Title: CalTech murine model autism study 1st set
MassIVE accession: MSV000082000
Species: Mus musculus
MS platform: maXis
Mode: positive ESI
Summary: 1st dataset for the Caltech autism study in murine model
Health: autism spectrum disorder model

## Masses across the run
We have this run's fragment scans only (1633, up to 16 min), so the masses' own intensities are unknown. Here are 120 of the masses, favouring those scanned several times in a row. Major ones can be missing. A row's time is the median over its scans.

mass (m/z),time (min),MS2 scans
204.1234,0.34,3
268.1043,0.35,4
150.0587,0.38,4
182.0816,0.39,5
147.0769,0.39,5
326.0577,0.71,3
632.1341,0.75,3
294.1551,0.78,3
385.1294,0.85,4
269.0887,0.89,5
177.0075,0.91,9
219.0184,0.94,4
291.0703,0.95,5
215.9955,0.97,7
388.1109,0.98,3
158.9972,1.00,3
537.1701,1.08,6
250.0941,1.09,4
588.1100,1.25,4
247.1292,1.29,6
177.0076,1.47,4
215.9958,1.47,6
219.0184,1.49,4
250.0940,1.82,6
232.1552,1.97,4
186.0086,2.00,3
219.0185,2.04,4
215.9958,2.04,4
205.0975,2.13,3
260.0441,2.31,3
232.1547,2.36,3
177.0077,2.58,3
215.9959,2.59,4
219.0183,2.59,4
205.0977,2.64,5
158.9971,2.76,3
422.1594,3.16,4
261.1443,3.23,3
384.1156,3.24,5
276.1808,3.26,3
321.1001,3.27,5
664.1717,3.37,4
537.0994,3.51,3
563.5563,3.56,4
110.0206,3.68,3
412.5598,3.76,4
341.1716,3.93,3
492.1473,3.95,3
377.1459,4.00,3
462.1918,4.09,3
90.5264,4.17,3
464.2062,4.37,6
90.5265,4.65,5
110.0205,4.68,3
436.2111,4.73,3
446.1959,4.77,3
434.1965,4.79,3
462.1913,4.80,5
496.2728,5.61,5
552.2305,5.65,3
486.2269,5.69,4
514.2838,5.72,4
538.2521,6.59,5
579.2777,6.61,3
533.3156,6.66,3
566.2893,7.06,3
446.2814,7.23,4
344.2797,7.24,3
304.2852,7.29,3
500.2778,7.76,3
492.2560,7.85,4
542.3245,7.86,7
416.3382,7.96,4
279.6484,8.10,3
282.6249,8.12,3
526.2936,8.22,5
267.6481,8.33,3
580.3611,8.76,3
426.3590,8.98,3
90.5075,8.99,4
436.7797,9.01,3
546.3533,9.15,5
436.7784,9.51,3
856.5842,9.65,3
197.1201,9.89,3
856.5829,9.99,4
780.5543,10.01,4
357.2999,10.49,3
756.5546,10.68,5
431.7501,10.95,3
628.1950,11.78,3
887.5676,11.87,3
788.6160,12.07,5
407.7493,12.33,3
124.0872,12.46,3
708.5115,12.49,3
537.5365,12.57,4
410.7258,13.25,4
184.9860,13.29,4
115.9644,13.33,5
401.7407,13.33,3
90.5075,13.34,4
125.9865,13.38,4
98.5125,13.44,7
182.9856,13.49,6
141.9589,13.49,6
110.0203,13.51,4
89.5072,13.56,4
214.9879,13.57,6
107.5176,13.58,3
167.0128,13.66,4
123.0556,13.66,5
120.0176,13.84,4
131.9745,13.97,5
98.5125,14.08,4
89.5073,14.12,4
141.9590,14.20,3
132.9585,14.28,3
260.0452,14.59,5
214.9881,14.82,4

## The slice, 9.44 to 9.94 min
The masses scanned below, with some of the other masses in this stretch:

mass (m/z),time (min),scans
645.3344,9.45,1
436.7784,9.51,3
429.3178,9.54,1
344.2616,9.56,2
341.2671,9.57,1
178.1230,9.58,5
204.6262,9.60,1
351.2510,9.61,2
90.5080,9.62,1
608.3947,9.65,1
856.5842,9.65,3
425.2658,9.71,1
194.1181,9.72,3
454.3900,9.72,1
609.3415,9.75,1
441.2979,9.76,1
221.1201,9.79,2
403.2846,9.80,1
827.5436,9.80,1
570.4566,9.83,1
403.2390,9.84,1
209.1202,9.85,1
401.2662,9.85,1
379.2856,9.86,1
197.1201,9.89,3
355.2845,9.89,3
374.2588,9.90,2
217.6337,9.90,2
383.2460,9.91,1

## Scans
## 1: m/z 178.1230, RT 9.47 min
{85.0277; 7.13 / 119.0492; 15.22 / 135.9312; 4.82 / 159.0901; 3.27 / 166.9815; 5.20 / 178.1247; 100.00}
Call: Precursor loses C3H9N to 119.0492.

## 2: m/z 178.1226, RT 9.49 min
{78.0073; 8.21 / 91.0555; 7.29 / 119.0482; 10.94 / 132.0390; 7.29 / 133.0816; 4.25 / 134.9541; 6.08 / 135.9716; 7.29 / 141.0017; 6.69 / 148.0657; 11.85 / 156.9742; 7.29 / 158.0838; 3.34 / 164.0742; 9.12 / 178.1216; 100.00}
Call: The ion is C11H16NO+. This scan alone may not settle the call.

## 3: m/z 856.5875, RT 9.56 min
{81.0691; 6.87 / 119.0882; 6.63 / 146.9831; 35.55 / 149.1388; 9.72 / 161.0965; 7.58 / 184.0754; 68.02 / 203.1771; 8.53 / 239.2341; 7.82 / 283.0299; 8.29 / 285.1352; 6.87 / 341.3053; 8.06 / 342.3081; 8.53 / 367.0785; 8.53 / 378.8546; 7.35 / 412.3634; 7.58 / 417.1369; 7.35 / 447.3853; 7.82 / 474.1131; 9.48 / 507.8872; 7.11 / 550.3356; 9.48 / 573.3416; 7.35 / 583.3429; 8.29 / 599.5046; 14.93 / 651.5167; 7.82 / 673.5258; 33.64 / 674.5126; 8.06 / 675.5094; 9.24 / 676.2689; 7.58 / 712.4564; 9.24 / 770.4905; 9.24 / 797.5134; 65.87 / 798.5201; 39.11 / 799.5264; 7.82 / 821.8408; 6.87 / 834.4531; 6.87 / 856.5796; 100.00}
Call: A weak lead: PC 42:9, C50H82NO8P, [M+H]+. This scan alone may not settle the call. Confidence 0.64.
Annotated peaks: m/z 81.0691 C6H9+ | m/z 146.9831 C4H4O4P+ | m/z 161.0965 C11H13O+ | m/z 184.0754 C12H10NO+ | m/z 285.1352 C17H19NO3+• | m/z 341.3053 C21H41O3+ | m/z 583.3429 C34H50NO5P+• | m/z 770.4905 C45H71O8P+• | m/z 797.5134 C47H74O8P+ (loss of C3H9N) | m/z 798.5201 C47H75O8P+• | m/z 856.5796 precursor

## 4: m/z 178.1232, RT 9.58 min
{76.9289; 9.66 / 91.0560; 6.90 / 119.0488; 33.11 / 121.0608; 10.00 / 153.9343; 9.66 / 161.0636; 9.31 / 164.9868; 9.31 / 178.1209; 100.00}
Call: Tentative composition C11H16NO+.

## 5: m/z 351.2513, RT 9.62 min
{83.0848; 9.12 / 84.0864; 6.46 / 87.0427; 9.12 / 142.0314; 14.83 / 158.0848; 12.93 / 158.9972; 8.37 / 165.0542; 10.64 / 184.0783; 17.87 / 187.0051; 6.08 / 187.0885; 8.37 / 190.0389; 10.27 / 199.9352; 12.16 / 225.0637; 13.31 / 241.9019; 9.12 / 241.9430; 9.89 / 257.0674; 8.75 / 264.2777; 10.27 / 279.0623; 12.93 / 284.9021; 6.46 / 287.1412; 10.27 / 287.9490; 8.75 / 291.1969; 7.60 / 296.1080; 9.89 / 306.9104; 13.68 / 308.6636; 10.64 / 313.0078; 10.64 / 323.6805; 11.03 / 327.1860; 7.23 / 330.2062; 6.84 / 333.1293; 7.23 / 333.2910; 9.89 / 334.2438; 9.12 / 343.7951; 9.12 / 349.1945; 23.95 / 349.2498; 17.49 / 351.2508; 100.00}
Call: The ion is C19H36NaO4+. This ion alone may not settle the call. Much of the strong signal is not assigned to this ion.

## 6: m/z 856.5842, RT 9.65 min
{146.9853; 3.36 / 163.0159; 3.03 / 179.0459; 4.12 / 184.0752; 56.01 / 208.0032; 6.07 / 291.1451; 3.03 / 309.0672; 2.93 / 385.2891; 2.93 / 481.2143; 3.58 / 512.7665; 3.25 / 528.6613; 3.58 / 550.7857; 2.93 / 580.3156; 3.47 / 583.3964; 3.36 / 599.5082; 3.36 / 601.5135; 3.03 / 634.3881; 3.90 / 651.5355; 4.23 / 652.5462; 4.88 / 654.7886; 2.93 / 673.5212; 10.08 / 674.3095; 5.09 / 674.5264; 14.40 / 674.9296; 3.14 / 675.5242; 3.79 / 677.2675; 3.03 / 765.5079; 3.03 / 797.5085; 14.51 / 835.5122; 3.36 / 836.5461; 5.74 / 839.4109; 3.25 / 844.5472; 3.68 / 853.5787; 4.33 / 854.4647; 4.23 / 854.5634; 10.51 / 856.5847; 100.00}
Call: Tentative composition C50H83NO8P+. Confidence 0.74. Likely class: Glycerophospholipids.
Annotated peaks: m/z 163.0159 C5H8O4P+ | m/z 179.0459 C6H12O4P+ | m/z 184.0752 C12H10NO+ | m/z 385.2891 C29H37+ | m/z 601.5135 C39H69O4+ | m/z 634.3881 C35H57NO7P+ | m/z 797.5085 C47H74O8P+ (loss of C3H9N) | m/z 856.5847 precursor

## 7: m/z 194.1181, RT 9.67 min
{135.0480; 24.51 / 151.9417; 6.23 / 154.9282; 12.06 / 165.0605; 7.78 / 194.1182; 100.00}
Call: Tentative composition C11H16NO2+.

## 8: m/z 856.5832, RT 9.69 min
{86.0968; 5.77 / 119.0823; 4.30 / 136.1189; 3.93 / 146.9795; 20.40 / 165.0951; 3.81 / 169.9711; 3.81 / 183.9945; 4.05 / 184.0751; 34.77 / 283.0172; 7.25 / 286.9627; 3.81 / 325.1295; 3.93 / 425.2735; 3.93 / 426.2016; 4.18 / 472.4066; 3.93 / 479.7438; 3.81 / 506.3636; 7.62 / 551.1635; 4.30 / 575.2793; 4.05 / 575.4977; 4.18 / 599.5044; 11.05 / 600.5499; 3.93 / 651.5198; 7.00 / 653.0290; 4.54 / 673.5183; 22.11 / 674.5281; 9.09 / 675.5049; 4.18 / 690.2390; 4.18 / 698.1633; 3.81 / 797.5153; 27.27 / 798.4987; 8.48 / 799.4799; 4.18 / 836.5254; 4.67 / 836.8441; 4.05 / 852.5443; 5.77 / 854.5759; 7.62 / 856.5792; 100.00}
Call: Tentative composition C48H84NNaO8P+. Confidence 0.56.
Annotated peaks: m/z 86.0968 C5H12N+ | m/z 184.0751 C12H10NO+ | m/z 599.5044 C39H67O4+ | m/z 798.4987 C44H74NNaO8P+ (loss of C4H10)

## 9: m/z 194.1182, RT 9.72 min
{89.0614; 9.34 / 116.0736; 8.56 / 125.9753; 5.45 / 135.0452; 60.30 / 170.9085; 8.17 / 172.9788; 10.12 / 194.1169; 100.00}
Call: Tentative composition C11H16NO2+. This scan alone may not settle the call.

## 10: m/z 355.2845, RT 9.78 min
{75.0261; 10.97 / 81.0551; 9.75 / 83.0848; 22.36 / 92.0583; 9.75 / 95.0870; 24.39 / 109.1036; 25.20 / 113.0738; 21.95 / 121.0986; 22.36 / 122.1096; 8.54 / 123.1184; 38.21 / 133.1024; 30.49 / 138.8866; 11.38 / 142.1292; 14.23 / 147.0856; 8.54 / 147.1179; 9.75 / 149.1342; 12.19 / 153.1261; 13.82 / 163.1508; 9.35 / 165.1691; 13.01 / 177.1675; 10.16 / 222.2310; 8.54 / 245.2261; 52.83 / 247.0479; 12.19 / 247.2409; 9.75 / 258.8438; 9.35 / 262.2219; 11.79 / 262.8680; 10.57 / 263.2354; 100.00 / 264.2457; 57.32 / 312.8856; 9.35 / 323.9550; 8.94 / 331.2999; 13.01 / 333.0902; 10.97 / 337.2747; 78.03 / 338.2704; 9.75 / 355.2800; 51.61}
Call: The ion is C21H39O4+. Confidence 0.99.
Annotated peaks: m/z 83.0848 C6H11+ | m/z 153.1261 C10H17O+ | m/z 245.2261 C18H29+ | m/z 247.2409 C18H31+ (loss of C3H8O4) | m/z 263.2354 C18H31O+ (loss of C3H8O3) | m/z 337.2747 C21H37O3+ (loss of H2O) | m/z 355.2800 precursor

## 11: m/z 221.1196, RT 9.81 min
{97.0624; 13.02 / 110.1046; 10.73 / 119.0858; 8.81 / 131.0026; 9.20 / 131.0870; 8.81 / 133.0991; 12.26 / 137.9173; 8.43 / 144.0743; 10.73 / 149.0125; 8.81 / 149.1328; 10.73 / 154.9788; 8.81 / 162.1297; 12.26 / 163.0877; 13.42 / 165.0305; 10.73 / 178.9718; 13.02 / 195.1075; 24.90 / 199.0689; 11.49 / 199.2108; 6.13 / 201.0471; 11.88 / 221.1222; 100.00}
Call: Unknown.

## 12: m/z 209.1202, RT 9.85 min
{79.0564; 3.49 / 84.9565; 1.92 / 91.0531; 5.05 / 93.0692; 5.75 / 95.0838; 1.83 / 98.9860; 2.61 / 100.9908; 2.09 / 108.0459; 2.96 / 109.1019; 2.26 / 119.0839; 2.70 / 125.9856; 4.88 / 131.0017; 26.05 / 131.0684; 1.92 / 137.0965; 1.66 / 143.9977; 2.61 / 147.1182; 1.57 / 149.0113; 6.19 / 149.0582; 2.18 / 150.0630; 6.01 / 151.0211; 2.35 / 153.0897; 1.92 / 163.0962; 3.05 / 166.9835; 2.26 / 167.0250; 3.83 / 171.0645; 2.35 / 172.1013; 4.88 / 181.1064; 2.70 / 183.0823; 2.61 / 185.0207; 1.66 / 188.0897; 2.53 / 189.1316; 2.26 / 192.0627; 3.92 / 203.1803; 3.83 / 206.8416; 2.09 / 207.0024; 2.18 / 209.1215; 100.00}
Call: Not annotated.

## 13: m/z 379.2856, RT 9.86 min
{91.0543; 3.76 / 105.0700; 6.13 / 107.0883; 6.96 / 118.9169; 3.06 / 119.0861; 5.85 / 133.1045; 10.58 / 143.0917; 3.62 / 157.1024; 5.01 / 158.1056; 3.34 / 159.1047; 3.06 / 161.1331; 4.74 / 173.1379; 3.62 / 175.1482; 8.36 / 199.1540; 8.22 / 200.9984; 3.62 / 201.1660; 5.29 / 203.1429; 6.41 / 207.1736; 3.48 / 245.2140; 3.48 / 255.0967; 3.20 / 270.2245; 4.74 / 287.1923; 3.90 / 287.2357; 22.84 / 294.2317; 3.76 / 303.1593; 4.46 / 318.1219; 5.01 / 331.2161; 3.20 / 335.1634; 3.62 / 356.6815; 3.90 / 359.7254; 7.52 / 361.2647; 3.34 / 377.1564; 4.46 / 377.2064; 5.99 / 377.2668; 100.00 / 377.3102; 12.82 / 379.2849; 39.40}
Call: The ion is C23H39O4+. This scan alone may not settle the call.

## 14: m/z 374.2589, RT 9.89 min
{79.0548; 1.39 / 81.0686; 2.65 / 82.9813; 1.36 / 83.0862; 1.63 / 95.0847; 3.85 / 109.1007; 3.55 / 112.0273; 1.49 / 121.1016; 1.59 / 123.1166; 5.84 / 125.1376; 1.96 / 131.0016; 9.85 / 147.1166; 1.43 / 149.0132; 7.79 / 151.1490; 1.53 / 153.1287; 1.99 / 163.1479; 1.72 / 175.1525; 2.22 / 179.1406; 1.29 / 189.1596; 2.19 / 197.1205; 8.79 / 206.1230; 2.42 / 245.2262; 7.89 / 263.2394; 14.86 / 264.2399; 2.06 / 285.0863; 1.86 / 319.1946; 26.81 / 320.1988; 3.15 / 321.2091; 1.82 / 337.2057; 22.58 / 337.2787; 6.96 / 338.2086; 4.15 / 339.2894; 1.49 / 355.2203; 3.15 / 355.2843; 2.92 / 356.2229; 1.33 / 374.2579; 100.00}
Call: Low-mass fragments fit 163.1479 C12H19+, 147.1166 C11H15+, 123.1166 C9H15+, 121.1016 C9H13+, 109.1007 C8H13+, 95.0847 C7H11+, 83.0862 C6H11+, 79.0548 C6H7+.

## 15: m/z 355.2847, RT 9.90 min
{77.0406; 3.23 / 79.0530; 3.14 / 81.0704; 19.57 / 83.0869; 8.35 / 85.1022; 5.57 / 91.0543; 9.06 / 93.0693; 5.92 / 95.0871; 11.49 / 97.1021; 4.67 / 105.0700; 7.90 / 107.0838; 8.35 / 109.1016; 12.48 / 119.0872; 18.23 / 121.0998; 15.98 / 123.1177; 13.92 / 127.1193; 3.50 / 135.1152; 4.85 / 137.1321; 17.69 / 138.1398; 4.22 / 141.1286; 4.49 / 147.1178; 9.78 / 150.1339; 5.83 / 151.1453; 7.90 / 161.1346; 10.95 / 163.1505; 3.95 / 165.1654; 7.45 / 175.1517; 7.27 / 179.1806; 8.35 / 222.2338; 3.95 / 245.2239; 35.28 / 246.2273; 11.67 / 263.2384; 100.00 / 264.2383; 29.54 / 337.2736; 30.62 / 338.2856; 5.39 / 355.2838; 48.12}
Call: The ion is C21H39O4+. This scan alone may not settle the call.

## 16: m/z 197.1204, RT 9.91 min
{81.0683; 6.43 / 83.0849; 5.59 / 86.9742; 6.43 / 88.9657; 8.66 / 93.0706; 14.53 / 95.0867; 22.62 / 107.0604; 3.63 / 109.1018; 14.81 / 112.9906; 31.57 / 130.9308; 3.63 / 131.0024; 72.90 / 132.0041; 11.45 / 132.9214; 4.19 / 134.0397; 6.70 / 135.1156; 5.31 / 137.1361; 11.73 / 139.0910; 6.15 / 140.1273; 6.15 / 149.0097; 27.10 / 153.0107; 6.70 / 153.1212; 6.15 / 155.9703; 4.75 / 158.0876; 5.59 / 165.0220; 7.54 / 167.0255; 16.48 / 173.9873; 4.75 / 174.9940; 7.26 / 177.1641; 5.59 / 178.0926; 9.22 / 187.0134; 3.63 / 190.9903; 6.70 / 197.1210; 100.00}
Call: Unassigned.

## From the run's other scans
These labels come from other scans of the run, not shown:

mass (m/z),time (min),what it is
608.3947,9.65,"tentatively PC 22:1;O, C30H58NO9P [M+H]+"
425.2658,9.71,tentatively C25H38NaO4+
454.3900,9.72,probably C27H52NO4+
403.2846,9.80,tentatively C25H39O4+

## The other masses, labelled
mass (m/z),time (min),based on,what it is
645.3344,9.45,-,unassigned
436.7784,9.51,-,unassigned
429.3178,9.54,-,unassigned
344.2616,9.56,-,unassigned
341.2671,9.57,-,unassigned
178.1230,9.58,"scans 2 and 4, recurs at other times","probably C11H16NO+ (perhaps background, or a peak's tail)"
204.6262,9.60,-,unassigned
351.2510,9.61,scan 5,probably C19H36NaO4+ (the spectrum may be mixed)
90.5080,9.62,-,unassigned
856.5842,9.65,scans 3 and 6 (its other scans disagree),"tentatively PC 42:9, C50H82NO8P [M+H]+"
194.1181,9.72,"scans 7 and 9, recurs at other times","tentatively C11H16NO2+ (perhaps background, or a peak's tail)"
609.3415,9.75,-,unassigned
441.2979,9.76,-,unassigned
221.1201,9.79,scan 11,unassigned
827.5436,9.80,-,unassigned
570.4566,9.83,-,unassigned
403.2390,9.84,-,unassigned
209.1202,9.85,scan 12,unassigned
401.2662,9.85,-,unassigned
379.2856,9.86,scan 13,probably C23H39O4+
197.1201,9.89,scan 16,unassigned
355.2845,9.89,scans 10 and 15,C21H39O4+
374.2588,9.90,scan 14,unassigned
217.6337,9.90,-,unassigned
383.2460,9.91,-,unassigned